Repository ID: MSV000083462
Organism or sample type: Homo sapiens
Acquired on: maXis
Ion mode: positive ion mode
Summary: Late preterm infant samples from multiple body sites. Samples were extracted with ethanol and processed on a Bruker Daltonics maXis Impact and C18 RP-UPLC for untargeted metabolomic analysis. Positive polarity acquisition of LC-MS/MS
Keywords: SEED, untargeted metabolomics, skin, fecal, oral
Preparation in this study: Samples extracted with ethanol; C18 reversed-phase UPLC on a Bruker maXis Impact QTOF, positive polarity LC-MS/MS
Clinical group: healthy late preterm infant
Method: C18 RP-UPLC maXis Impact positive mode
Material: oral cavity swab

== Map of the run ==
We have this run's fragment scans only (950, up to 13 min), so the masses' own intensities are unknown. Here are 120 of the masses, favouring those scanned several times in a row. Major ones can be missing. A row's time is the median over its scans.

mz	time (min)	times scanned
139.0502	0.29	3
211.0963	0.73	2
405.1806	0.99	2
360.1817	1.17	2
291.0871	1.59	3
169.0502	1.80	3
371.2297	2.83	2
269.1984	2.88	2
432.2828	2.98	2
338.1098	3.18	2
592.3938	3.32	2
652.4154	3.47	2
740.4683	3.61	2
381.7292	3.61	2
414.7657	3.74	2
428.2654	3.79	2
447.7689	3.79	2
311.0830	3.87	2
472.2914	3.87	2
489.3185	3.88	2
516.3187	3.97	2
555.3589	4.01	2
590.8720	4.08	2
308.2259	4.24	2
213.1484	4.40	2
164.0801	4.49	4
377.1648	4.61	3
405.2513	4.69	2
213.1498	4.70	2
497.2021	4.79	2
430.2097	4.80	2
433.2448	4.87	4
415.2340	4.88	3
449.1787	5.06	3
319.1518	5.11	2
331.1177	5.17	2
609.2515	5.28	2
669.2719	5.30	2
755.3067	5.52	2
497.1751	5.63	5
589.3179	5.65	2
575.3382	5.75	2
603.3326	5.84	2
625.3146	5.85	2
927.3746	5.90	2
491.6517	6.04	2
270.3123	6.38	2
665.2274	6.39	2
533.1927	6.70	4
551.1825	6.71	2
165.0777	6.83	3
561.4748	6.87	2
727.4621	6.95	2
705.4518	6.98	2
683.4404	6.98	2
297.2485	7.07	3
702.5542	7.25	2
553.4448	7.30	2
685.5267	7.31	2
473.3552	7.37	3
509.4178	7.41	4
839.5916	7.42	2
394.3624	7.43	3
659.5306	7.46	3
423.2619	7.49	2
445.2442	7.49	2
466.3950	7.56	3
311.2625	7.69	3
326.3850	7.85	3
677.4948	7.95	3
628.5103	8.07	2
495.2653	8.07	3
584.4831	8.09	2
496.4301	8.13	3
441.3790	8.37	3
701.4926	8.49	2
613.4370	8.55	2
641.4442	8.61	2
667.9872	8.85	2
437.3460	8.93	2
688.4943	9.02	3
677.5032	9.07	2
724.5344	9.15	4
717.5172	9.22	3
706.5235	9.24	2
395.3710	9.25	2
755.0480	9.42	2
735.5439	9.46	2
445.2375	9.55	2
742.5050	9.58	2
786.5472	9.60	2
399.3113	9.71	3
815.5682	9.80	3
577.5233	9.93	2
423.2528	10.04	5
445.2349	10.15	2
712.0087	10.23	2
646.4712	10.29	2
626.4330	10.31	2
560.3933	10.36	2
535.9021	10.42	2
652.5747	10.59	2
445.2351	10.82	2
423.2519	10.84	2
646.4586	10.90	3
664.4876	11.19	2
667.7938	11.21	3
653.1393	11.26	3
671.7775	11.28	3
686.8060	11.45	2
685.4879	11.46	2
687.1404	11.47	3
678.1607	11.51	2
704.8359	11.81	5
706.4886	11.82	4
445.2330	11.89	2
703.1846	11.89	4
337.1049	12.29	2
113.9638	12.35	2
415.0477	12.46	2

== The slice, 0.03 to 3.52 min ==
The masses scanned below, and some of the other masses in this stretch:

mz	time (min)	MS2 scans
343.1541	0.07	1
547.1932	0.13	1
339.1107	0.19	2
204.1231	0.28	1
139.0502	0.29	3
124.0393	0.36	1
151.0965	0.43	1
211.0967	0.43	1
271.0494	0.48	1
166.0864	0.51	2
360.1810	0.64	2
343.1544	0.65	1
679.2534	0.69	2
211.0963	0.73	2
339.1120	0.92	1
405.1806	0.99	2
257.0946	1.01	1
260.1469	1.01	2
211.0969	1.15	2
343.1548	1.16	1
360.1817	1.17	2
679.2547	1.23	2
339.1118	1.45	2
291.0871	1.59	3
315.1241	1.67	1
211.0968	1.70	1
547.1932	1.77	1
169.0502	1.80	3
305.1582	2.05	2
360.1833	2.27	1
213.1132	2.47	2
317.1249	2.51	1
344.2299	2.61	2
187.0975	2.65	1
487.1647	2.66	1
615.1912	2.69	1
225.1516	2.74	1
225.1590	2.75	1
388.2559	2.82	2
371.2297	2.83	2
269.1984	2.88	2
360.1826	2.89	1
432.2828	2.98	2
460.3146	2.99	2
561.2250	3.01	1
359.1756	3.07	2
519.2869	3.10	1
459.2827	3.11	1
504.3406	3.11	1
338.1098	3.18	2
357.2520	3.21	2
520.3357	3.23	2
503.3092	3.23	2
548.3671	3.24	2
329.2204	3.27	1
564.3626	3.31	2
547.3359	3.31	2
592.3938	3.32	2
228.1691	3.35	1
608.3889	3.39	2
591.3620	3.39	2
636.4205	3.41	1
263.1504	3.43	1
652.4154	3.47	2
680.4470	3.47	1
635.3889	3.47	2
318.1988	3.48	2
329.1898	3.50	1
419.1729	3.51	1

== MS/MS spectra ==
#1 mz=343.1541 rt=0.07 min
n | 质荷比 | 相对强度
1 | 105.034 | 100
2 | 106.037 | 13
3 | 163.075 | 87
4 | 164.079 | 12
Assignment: [M+H]+ of C20H22O5; best candidate, uncertain: Di(propylene glycol) dibenzoate, CC(COCC(C)OC(=O)c1ccccc1)OC(=O)c1ccccc1. Confidence 0.61. Class: Benzene and substituted derivatives.
Chance of each structure for C20H22O5 [M+H]+:
  Di(propylene glycol) dibenzoate, CC(COCC(C)OC(=O)c1ccccc1)OC(=O)c1ccccc1, p=61%
  2-(2-benzoyloxypropoxy)propyl benzoate, CC(COC(=O)c1ccccc1)OCC(C)OC(=O)c1ccccc1, p=11%
  3-(3-benzoyloxypropoxy)propyl benzoate, O=C(OCCCOCCCOC(=O)c1ccccc1)c1ccccc1, p=10%
  2-(1-benzoyloxypropan-2-yloxy)propyl benzoate, CC(COC(=O)c1ccccc1)OC(C)COC(=O)c1ccccc1, p=9%
  not listed, p=9%
Annotated peaks:
  105.034 = C7H5O+
  163.075 = C10H11O2+

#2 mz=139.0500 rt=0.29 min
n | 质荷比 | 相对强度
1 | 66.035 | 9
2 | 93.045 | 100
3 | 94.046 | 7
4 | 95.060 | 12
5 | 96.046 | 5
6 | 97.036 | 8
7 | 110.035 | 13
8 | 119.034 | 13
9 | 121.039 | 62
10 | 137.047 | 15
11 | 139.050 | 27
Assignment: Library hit: Urocanic acid; C6H6N2O2; [M+H]+; O=C(O)C=Cc1c[nH]cn1.
Annotated peaks:
  93.045 = C5H5N2+ (loss of CH2O2)
  95.060 = C5H7N2+ (loss of CO2)
  121.039 = C6H5N2O+ (loss of H2O)

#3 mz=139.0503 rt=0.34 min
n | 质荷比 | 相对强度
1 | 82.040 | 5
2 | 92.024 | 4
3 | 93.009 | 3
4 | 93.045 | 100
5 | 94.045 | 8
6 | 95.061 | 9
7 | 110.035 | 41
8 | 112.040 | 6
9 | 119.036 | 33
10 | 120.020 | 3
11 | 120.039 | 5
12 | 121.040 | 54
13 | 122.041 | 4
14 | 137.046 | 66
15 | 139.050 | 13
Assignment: Likely Urocanic acid, O=C(O)C=Cc1cnc[nH]1 (C6H6N2O2, [M+H]+). Confidence 0.83. Class: Azoles.
Chance of each structure for C6H6N2O2 [M+H]+:
  Urocanic acid, O=C(O)C=Cc1cnc[nH]1, p=83%
  2-(1H-pyrimidin-6-ylidene)acetic acid, O=C(O)C=C1C=CN=CN1, p=6%
  not listed, p=11%
Annotated peaks:
  93.045 = C5H5N2+ (loss of CH2O2)
  95.061 = C5H7N2+ (loss of CO2)
  121.040 = C6H5N2O+ (loss of H2O)

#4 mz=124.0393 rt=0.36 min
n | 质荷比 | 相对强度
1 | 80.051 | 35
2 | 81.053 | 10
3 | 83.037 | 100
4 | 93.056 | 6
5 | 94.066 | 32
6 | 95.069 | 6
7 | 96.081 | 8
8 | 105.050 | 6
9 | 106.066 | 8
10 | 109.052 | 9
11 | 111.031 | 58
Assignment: Likely nicotinic acid, O=C(O)c1cccnc1 (C6H5NO2, [M+H]+). This scan alone may not settle the call. Confidence 0.80.
Chance of each structure for C6H5NO2 [M+H]+:
  nicotinic acid, O=C(O)c1cccnc1, p=80%
  not listed, p=20%
Annotated peaks:
  80.051 = C5H6N+ (loss of CO2)

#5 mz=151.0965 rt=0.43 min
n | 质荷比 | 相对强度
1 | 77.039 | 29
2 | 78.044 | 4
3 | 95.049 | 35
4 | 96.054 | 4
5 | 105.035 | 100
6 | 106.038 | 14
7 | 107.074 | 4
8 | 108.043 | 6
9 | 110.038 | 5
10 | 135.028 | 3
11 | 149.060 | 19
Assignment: The ion is C6H15O4+. Some main peaks are unassigned, so the spectrum may be mixed.

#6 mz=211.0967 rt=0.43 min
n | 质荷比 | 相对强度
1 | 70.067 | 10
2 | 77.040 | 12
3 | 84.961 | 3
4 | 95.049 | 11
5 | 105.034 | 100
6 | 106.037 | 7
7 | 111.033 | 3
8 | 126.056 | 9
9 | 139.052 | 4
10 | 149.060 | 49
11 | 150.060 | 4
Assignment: Likely 2-(2-Hydroxyethoxy)ethyl benzoate, O=C(OCCOCCO)c1ccccc1 (C11H14O4, [M+H]+). Confidence 0.73. Class: Benzene and substituted derivatives.
Chance of each structure for C11H14O4 [M+H]+:
  2-(2-Hydroxyethoxy)ethyl benzoate, O=C(OCCOCCO)c1ccccc1, p=73%
  not listed, p=27%
Annotated peaks:
  77.040 = C6H5+ phenyl
  95.049 = C6H7O+
  105.034 = C7H5O+ benzoyl
  149.060 = C9H9O2+ (piece *CCOC(=O)c1ccccc1)

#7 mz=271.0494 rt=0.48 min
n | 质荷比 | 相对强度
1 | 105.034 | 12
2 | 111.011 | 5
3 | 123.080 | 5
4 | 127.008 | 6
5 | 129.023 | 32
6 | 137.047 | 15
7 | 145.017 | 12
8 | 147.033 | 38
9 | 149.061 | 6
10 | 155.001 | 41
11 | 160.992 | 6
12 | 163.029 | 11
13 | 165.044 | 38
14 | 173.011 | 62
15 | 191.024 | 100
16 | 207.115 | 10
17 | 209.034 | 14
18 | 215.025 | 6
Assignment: Likely metal adduct ion. Confidence 0.62.

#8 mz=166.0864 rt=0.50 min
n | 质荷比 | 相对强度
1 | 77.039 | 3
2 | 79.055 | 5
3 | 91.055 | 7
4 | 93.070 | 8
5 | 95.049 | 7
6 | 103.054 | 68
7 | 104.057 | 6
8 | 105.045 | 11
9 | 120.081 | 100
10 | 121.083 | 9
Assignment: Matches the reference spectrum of Phenylalanine. Formula C9H11NO2, ion [M+H]+, structure NC(Cc1ccccc1)C(=O)O.
Annotated peaks:
  79.055 = C6H7+ (piece *c1ccccc1)
  91.055 = C7H7+ benzyl/tropylium
  93.070 = C7H9+ (piece *Cc1ccccc1)
  95.049 = C6H7O+ (loss of C3H5NO)
  103.054 = C8H7+ (loss of CH5NO2)
  120.081 = C8H10N+ phenylalanine immonium

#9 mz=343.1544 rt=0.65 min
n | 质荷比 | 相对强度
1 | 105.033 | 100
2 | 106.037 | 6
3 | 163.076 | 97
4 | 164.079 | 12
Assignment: [M+H]+ of C20H22O5; best candidate, uncertain: Di(propylene glycol) dibenzoate, CC(COCC(C)OC(=O)c1ccccc1)OC(=O)c1ccccc1. Confidence 0.61.
Chance of each structure for C20H22O5 [M+H]+:
  Di(propylene glycol) dibenzoate, CC(COCC(C)OC(=O)c1ccccc1)OC(=O)c1ccccc1, p=61%
  2-(2-benzoyloxypropoxy)propyl benzoate, CC(COC(=O)c1ccccc1)OCC(C)OC(=O)c1ccccc1, p=11%
  3-(3-benzoyloxypropoxy)propyl benzoate, O=C(OCCCOCCCOC(=O)c1ccccc1)c1ccccc1, p=10%
  2-(1-benzoyloxypropan-2-yloxy)propyl benzoate, CC(COC(=O)c1ccccc1)OC(C)COC(=O)c1ccccc1, p=9%
  not listed, p=9%
Annotated peaks:
  105.033 = C7H5O+
  163.076 = C10H11O2+

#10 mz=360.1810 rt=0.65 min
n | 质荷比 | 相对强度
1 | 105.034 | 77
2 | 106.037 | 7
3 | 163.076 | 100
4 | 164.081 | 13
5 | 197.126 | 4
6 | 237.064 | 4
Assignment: [M+NH4]+ of C20H22O5; best candidate, uncertain: Di(propylene glycol) dibenzoate, CC(COCC(C)OC(=O)c1ccccc1)OC(=O)c1ccccc1. Confidence 0.63. Class: Benzene and substituted derivatives.
Chance of each structure for C20H22O5 [M+NH4]+:
  Di(propylene glycol) dibenzoate, CC(COCC(C)OC(=O)c1ccccc1)OC(=O)c1ccccc1, p=63%
  2-(2-benzoyloxypropoxy)propyl benzoate, CC(COC(=O)c1ccccc1)OCC(C)OC(=O)c1ccccc1, p=14%
  2-(1-benzoyloxypropan-2-yloxy)propyl benzoate, CC(COC(=O)c1ccccc1)OC(C)COC(=O)c1ccccc1, p=6%
  3-(3-benzoyloxypropoxy)propyl benzoate, O=C(OCCCOCCCOC(=O)c1ccccc1)c1ccccc1, p=4%
  not listed, p=13%
Annotated peaks:
  105.034 = C7H5O+
  163.076 = C10H11O2+

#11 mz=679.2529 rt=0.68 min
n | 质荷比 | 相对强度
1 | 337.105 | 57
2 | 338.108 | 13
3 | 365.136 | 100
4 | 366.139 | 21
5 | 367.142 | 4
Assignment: Candidate ion formulas, none certain: C38H40NaO10+, score 0.16. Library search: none.

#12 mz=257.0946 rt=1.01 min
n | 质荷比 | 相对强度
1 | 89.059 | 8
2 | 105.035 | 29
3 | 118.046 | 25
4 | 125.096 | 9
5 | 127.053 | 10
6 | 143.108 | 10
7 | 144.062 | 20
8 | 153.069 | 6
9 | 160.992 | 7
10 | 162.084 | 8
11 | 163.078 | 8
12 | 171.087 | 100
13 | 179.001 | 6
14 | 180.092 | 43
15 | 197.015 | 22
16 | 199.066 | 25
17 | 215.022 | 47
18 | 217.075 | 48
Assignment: Likely metal adduct ion. Confidence 0.50.

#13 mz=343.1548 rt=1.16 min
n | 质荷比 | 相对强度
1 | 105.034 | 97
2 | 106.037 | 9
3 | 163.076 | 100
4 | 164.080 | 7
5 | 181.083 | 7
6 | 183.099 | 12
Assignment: [M+H]+ of C20H22O5; best candidate, uncertain: Di(propylene glycol) dibenzoate, CC(COCC(C)OC(=O)c1ccccc1)OC(=O)c1ccccc1. Confidence 0.60. Class: Benzene and substituted derivatives.
Chance of each structure for C20H22O5 [M+H]+:
  Di(propylene glycol) dibenzoate, CC(COCC(C)OC(=O)c1ccccc1)OC(=O)c1ccccc1, p=60%
  2-(2-benzoyloxypropoxy)propyl benzoate, CC(COC(=O)c1ccccc1)OCC(C)OC(=O)c1ccccc1, p=11%
  3-(3-benzoyloxypropoxy)propyl benzoate, O=C(OCCCOCCCOC(=O)c1ccccc1)c1ccccc1, p=10%
  2-(1-benzoyloxypropan-2-yloxy)propyl benzoate, CC(COC(=O)c1ccccc1)OC(C)COC(=O)c1ccccc1, p=9%
  not listed, p=10%
Annotated peaks:
  105.034 = C7H5O+
  163.076 = C10H11O2+

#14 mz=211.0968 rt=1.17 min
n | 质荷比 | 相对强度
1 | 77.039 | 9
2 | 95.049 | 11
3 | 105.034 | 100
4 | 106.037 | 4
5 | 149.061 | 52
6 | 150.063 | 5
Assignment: Likely 2-(2-Hydroxyethoxy)ethyl benzoate, O=C(OCCOCCO)c1ccccc1 (C11H14O4, [M+H]+). Confidence 0.75.
Chance of each structure for C11H14O4 [M+H]+:
  2-(2-Hydroxyethoxy)ethyl benzoate, O=C(OCCOCCO)c1ccccc1, p=75%
  not listed, p=25%
Annotated peaks:
  77.039 = C6H5+ phenyl
  95.049 = C6H7O+
  105.034 = C7H5O+ benzoyl
  149.061 = C9H9O2+ (piece *CCOC(=O)c1ccccc1)

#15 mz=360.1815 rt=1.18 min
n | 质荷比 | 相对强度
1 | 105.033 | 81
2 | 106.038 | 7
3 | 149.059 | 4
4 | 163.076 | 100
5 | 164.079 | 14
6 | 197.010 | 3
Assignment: [M+NH4]+ of C20H22O5; best candidate, uncertain: Di(propylene glycol) dibenzoate, CC(COCC(C)OC(=O)c1ccccc1)OC(=O)c1ccccc1. Confidence 0.62. Class: Benzene and substituted derivatives.
Chance of each structure for C20H22O5 [M+NH4]+:
  Di(propylene glycol) dibenzoate, CC(COCC(C)OC(=O)c1ccccc1)OC(=O)c1ccccc1, p=62%
  2-(2-benzoyloxypropoxy)propyl benzoate, CC(COC(=O)c1ccccc1)OCC(C)OC(=O)c1ccccc1, p=14%
  2-(1-benzoyloxypropan-2-yloxy)propyl benzoate, CC(COC(=O)c1ccccc1)OC(C)COC(=O)c1ccccc1, p=6%
  3-(3-benzoyloxypropoxy)propyl benzoate, O=C(OCCCOCCCOC(=O)c1ccccc1)c1ccccc1, p=4%
  not listed, p=14%
Annotated peaks:
  105.033 = C7H5O+
  149.059 = C9H9O2+
  163.076 = C10H11O2+

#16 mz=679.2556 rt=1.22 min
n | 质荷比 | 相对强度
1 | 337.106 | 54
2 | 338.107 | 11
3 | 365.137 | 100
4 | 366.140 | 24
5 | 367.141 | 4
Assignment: Candidate ion formulas, none certain: C33H44O13P+, score 0.22; C38H40NaO10+, score 0.08. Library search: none.

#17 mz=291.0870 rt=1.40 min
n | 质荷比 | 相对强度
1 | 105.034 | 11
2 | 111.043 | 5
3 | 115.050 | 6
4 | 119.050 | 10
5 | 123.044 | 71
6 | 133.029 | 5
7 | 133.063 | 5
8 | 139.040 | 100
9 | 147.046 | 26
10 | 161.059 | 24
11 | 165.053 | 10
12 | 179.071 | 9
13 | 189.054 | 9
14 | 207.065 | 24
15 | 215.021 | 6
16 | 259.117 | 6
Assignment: Level 2: epicatechin | C15H14O6 | [M+H]+ | Oc1cc(O)cc2c1CC(O)C(c1ccc(O)c(O)c1)O2 The isomer 3`,4,4`,5,7-Pentahydroxyflavan (Oc1cc(O)c2c(c1)OC(c1ccc(O)c(O)c1)CC2O) fits about as well.
Annotated peaks:
  119.050 = C8H7O+
  123.044 = C7H7O2+
  139.040 = C7H7O3+
  179.071 = C10H11O3+
  207.065 = C11H11O4+ (loss of C4H4O2)

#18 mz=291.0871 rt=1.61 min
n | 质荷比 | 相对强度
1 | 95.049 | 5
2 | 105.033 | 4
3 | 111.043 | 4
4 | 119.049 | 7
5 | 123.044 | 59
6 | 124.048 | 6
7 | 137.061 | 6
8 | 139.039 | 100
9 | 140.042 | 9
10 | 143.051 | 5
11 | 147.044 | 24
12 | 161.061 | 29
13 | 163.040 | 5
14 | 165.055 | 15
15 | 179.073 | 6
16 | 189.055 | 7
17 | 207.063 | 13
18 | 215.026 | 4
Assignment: Neutral formula C15H14O6 ([M+H]+); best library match epicatechin, SMILES Oc1cc(O)c2c(c1)OC(c1ccc(O)c(O)c1)C(O)C2. Alternative with the same formula: 3`,4,4`,5,7-Pentahydroxyflavan (Oc1cc(O)c2c(c1)OC(c1ccc(O)c(O)c1)CC2O).
Annotated peaks:
  119.049 = C8H7O+
  123.044 = C7H7O2+
  139.039 = C7H7O3+
  143.051 = C10H7O+
  147.044 = C9H7O2+
  161.061 = C10H9O2+
  163.040 = C9H7O3+
  165.055 = C9H9O3+
  189.055 = C11H9O3+

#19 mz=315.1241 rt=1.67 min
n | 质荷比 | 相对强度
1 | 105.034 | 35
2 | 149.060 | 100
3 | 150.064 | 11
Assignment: [M+H]+ of C18H18O5; best candidate, uncertain: Diethylene glycol dibenzoate, O=C(OCCOCCOC(=O)c1ccccc1)c1ccccc1. Confidence 0.56.
Chance of each structure for C18H18O5 [M+H]+:
  Diethylene glycol dibenzoate, O=C(OCCOCCOC(=O)c1ccccc1)c1ccccc1, p=56%
  not listed, p=44%
Annotated peaks:
  105.034 = C7H5O+
  149.060 = C9H9O2+

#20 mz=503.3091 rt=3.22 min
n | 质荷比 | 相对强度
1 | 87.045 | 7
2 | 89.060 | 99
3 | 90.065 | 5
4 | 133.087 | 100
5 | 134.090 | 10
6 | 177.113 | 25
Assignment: [M+H]+, C22H46O12, OCCOCCOCCOCCOCCOCCOCCOCCOCCOCCOCCO, undecaethylene glycol [level 2].
Annotated peaks:
  87.045 = C4H7O2+
  89.060 = C4H9O2+ (piece *CCOCCO)
  133.087 = C6H13O3+ (piece *CCOCCOCCO)
  177.113 = C8H17O4+ (piece *CCOCCOCCOCCO)

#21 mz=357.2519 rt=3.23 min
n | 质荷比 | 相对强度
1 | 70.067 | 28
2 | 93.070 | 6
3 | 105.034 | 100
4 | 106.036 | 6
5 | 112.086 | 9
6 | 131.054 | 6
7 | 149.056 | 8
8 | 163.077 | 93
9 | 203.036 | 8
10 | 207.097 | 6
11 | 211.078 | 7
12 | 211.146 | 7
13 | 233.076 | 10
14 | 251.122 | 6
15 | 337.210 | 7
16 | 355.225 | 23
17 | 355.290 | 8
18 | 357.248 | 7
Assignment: Small ions: 93.070 C7H9+. Candidate ion formulas, none certain: C17H33N4O4+, score 0.10. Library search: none.

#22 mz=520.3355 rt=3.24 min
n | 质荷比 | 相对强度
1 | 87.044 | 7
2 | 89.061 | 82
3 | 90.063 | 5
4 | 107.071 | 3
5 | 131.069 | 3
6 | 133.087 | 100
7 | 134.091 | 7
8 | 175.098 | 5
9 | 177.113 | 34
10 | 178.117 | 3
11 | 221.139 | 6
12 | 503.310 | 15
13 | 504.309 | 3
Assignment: Comes out with scan 20, and together they fit one molecule, C22H46O12, as [M+H]+ there and [M+NH4]+ here. undecaethylene glycol, C22H46O12, [M+NH4]+, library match (level 2). SMILES OCCOCCOCCOCCOCCOCCOCCOCCOCCOCCOCCO. Compound class: Organic oxygen compounds / Organooxygen compounds.
Annotated peaks:
  87.044 = C4H7O2+
  89.061 = C4H9O2+ (piece *CCOCCO)
  133.087 = C6H13O3+ (piece *CCOCCOCCO)
  175.098 = C8H15O4+
  177.113 = C8H17O4+ (piece *CCOCCOCCOCCO)
  221.139 = C10H21O5+ (piece *CCOCCOCCOCCOCCO)
  503.310 = C22H47O12+ (loss of NH3)

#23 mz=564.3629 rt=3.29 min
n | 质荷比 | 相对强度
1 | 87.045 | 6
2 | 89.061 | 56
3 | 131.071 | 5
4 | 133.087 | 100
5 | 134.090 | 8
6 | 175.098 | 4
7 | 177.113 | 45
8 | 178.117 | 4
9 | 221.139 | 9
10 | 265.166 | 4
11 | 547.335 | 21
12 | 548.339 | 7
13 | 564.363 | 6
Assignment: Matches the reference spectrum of dodecaethylene glycol. Formula C24H50O13, ion [M+NH4]+, structure C(COCCOCCOCCOCCOCCOCCOCCO)OCCOCCOCCOCCO.
Annotated peaks:
  87.045 = C4H7O2+
  89.061 = C4H9O2+ (piece *CCOCCO)
  131.071 = C6H11O3+
  133.087 = C6H13O3+ (piece *CCOCCOCCO)
  175.098 = C8H15O4+
  177.113 = C8H17O4+ (piece *CCOCCOCCOCCO)
  221.139 = C10H21O5+ (piece *CCOCCOCCOCCOCCO)
  265.166 = C12H25O6+ (piece *CCOCCOCCOCCOCCOCCO)
  547.335 = C24H51O13+ (loss of NH3)
  564.363 = precursor

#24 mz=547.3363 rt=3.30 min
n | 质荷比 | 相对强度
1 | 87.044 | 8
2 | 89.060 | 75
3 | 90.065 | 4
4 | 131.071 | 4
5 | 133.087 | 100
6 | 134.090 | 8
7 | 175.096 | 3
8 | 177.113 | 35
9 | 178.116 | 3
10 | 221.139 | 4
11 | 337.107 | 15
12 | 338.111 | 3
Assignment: Elutes with scan 23, and together they fit one molecule, C24H50O13, as [M+NH4]+ there and [M+H]+ here. Likely dodecaethylene glycol, OCCOCCOCCOCCOCCOCCOCCOCCOCCOCCOCCOCCO (C24H50O13, [M+H]+). Confidence 0.78. Class: Organooxygen compounds.
Chance of each structure for C24H50O13 [M+H]+:
  dodecaethylene glycol, OCCOCCOCCOCCOCCOCCOCCOCCOCCOCCOCCOCCO, p=78%
  not listed, p=22%
Annotated peaks:
  87.044 = C4H7O2+
  89.060 = C4H9O2+ (piece *CCOCCO)
  133.087 = C6H13O3+ (piece *CCOCCOCCO)
  177.113 = C8H17O4+ (piece *CCOCCOCCOCCO)

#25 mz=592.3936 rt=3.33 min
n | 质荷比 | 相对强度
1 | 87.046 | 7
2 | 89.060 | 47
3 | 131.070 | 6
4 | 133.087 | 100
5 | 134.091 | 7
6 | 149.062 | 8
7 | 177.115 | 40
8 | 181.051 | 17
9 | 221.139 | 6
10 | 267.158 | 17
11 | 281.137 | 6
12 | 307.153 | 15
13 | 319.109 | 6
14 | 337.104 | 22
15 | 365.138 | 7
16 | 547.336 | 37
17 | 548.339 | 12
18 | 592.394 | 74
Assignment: The ion is C26H58NO13+. Confidence 0.92. Class: Organooxygen compounds.
Annotated peaks:
  89.060 = C4H9O2+
  131.070 = C6H11O3+
  133.087 = C6H13O3+
  177.115 = C11H15NO+•
  181.051 = C9H9O4+
  221.139 = C10H21O5+
  547.336 = C24H51O13+ (loss of C2H7N)
  592.394 = precursor

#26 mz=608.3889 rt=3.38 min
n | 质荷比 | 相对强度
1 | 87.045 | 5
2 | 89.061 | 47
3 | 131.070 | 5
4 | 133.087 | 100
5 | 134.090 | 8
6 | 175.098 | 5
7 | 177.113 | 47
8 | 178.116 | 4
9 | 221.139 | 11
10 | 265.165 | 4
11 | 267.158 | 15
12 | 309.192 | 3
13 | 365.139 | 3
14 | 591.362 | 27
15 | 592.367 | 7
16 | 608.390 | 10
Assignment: Tentative: HO-PEG13-OH (C26H54O14, [M+NH4]+), O(CCO)CCOCCOCCOCCOCCOCCOCCOCCOCCOCCOCCOCCO, or a close isomer.
Annotated peaks:
  87.045 = C4H7O2+
  89.061 = C4H9O2+
  133.087 = C6H13O3+
  177.113 = C8H17O4+
  221.139 = C10H21O5+
  265.165 = C12H25O6+
  309.192 = C14H29O7+
  608.390 = precursor

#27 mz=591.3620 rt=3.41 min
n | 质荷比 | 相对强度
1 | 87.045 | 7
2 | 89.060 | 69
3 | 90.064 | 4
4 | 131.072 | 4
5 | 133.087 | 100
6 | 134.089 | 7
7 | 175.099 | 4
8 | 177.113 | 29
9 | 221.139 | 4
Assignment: Elutes with scan 26, and the two masses fit one molecule, C26H54O14, as [M+NH4]+ there and [M+H]+ here. Level 2: HO-PEG13-OH | C26H54O14 | [M+H]+ | OCCOCCOCCOCCOCCOCCOCCOCCOCCOCCOCCOCCOCCO.
Annotated peaks:
  87.045 = C4H7O2+
  89.060 = C4H9O2+ (piece *CCOCCO)
  131.072 = C6H11O3+
  133.087 = C6H13O3+ (piece *CCOCCOCCO)
  177.113 = C8H17O4+ (piece *CCOCCOCCOCCO)
  221.139 = C10H21O5+ (piece *CCOCCOCCOCCOCCO)

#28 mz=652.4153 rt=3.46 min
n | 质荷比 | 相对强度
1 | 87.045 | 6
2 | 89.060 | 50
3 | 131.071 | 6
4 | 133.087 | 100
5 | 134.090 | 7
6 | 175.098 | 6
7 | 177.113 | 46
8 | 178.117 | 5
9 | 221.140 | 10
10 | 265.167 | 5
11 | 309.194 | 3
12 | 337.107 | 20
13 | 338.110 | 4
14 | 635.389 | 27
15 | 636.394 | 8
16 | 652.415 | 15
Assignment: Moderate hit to HO-PEG14-OH, O(CCOCCOCCO)CCOCCOCCOCCOCCOCCOCCOCCOCCOCCOCCO; C28H58O15 as [M+NH4]+. The formula is firmer than the structure.
Annotated peaks:
  87.045 = C4H7O2+
  89.060 = C4H9O2+
  131.071 = C6H11O3+
  133.087 = C6H13O3+
  175.098 = C8H15O4+
  177.113 = C8H17O4+
  221.140 = C10H21O5+
  265.167 = C12H25O6+
  309.194 = C14H29O7+
  635.389 = C28H59O15+ (loss of NH3)
  652.415 = precursor

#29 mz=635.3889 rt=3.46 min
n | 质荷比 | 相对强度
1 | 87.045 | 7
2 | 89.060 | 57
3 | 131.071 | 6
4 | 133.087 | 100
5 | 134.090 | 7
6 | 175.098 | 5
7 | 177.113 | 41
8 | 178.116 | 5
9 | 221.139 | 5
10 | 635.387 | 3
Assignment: Elutes with scan 28, and together they fit one molecule, C28H58O15, as [M+NH4]+ there and [M+H]+ here. Likely HO-PEG14-OH, OCCOCCOCCOCCOCCOCCOCCOCCOCCOCCOCCOCCOCCOCCO (C28H58O15, [M+H]+). Confidence 0.81.
Chance of each structure for C28H58O15 [M+H]+:
  HO-PEG14-OH, OCCOCCOCCOCCOCCOCCOCCOCCOCCOCCOCCOCCOCCOCCO, p=81%
  not listed, p=19%
Annotated peaks:
  87.045 = C4H7O2+
  89.060 = C4H9O2+ (piece *CCOCCO)
  131.071 = C6H11O3+
  133.087 = C6H13O3+ (piece *CCOCCOCCO)
  175.098 = C8H15O4+
  177.113 = C8H17O4+ (piece *CCOCCOCCOCCO)
  221.139 = C10H21O5+ (piece *CCOCCOCCOCCOCCO)
  635.387 = precursor

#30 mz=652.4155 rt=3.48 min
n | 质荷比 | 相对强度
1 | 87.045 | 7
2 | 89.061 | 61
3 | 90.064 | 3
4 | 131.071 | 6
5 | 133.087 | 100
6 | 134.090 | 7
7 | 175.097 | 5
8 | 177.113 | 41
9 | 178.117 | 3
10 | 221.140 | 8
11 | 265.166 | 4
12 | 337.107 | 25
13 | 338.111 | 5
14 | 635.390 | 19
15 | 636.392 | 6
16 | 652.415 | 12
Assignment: Appears at about the same time as scan 29, and the two masses fit one molecule, C28H58O15, as [M+H]+ there and [M+NH4]+ here. Formula C28H58O15, ion [M+NH4]+. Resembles HO-PEG14-OH (OCCOCCOCCOCCOCCOCCOCCOCCOCCOCCOCCOCCOCCOCCO) but not peak for peak; possibly an isomer.
Annotated peaks:
  87.045 = C4H7O2+
  89.061 = C4H9O2+
  131.071 = C6H11O3+
  133.087 = C6H13O3+
  175.097 = C8H15O4+
  177.113 = C8H17O4+
  221.140 = C10H21O5+
  635.390 = C28H59O15+ (loss of NH3)
  652.415 = precursor

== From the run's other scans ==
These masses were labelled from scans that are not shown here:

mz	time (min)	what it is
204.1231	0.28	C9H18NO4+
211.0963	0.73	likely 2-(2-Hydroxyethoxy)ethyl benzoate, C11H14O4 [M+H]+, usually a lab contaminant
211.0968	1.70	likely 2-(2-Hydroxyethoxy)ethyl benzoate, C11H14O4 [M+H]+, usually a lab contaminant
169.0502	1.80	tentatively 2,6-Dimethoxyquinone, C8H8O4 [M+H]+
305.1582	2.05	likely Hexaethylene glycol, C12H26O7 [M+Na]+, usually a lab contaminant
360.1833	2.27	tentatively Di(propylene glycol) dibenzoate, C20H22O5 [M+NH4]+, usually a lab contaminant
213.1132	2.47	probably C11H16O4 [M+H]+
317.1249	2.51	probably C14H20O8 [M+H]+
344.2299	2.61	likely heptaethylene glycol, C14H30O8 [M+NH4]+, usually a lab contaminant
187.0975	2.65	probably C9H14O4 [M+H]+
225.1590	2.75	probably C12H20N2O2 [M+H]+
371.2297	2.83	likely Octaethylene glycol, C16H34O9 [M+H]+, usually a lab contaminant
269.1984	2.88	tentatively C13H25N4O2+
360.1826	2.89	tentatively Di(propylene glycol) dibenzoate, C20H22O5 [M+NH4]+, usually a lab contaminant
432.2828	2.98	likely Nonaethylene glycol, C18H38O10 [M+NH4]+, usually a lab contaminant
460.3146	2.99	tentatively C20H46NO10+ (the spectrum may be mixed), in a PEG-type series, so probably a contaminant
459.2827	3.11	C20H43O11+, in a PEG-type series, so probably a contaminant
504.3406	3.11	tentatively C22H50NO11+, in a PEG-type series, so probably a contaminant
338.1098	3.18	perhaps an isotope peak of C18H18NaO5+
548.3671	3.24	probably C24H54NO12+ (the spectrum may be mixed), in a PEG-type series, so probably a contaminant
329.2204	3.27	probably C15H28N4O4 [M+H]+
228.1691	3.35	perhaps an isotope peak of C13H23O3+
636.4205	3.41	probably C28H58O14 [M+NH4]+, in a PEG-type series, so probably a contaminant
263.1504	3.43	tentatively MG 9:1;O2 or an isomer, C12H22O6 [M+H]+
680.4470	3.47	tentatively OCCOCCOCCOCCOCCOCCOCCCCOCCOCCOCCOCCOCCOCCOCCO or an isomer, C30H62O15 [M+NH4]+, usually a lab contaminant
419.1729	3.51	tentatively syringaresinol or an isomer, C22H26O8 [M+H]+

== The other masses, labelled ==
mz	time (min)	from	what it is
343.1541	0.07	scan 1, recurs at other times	tentatively Di(propylene glycol) dibenzoate, C20H22O5 [M+H]+, usually a lab contaminant (perhaps background, or a peak's tail)
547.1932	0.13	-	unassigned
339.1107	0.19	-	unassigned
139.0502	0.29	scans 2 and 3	putatively Urocanic acid, C6H6N2O2 [M+H]+
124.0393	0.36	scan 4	likely nicotinic acid, C6H5NO2 [M+H]+
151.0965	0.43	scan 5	probably C6H15O4+ (the spectrum may be mixed)
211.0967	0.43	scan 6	likely 2-(2-Hydroxyethoxy)ethyl benzoate, C11H14O4 [M+H]+, usually a lab contaminant
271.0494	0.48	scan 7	probably a metal adduct ion
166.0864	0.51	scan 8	putatively Phenylalanine, C9H11NO2 [M+H]+
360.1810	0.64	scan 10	tentatively Di(propylene glycol) dibenzoate, C20H22O5 [M+NH4]+, usually a lab contaminant
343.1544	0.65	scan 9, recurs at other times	tentatively Di(propylene glycol) dibenzoate, C20H22O5 [M+H]+, usually a lab contaminant (perhaps background, or a peak's tail)
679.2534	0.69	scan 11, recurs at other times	unassigned (perhaps background, or a peak's tail)
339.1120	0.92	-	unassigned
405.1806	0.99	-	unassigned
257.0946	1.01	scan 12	probably a metal adduct ion
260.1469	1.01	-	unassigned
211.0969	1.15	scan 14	likely 2-(2-Hydroxyethoxy)ethyl benzoate, C11H14O4 [M+H]+, usually a lab contaminant
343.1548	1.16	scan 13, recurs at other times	tentatively Di(propylene glycol) dibenzoate, C20H22O5 [M+H]+, usually a lab contaminant (perhaps background, or a peak's tail)
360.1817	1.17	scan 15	tentatively Di(propylene glycol) dibenzoate, C20H22O5 [M+NH4]+, usually a lab contaminant
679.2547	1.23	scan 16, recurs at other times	unassigned (perhaps background, or a peak's tail)
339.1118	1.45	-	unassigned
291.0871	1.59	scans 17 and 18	putatively epicatechin or an isomer, C15H14O6 [M+H]+
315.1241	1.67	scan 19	tentatively Diethylene glycol dibenzoate, C18H18O5 [M+H]+, usually a lab contaminant
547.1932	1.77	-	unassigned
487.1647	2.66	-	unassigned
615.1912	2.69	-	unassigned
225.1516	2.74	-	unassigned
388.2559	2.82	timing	probably [M+NH4]+ of the molecule that gives 371.2297 (likely Octaethylene glycol), usually a lab contaminant
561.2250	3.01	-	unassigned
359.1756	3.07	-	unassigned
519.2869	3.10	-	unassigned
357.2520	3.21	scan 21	unassigned
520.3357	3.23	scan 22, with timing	probably [M+NH4]+ of the molecule that gives 503.3092 (putatively undecaethylene glycol), usually a lab contaminant
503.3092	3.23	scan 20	putatively undecaethylene glycol, C22H46O12 [M+H]+, usually a lab contaminant
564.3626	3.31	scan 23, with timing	probably [M+NH4]+ of the molecule that gives 547.3359 (likely dodecaethylene glycol), usually a lab contaminant
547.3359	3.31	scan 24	likely dodecaethylene glycol, C24H50O13 [M+H]+, usually a lab contaminant
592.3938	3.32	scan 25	C26H58NO13+, in a PEG-type series, so probably a contaminant
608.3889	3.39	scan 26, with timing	probably [M+NH4]+ of the molecule that gives 591.3620 (putatively HO-PEG13-OH), usually a lab contaminant
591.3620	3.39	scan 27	putatively HO-PEG13-OH, C26H54O14 [M+H]+, usually a lab contaminant
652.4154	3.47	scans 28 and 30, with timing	probably [M+NH4]+ of the molecule that gives 635.3889 (likely HO-PEG14-OH), usually a lab contaminant
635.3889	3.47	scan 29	likely HO-PEG14-OH, C28H58O15 [M+H]+, usually a lab contaminant
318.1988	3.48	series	likely a PEG-type polymer or detergent, in a series 44.026 Da apart in neutral mass
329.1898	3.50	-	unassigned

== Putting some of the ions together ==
- At 2.83 min, 2 masses probably come from one molecule, likely Octaethylene glycol (C16H34O9), usually a lab contaminant: 371.2297 [M+H]+ and 388.2559 [M+NH4]+.
- At 3.23 min, 2 masses probably come from one molecule, putatively undecaethylene glycol (C22H46O12), usually a lab contaminant: 503.3092 [M+H]+ and 520.3357 [M+NH4]+.
- At 3.31 min, 2 masses probably come from one molecule, likely dodecaethylene glycol (C24H50O13), usually a lab contaminant: 547.3359 [M+H]+ and 564.3626 [M+NH4]+.
- At 3.39 min, 2 masses probably come from one molecule, putatively HO-PEG13-OH (C26H54O14), usually a lab contaminant: 591.3620 [M+H]+ and 608.3889 [M+NH4]+.
- At 3.47 min, 2 masses probably come from one molecule, likely HO-PEG14-OH (C28H58O15), usually a lab contaminant: 635.3889 [M+H]+ and 652.4154 [M+NH4]+.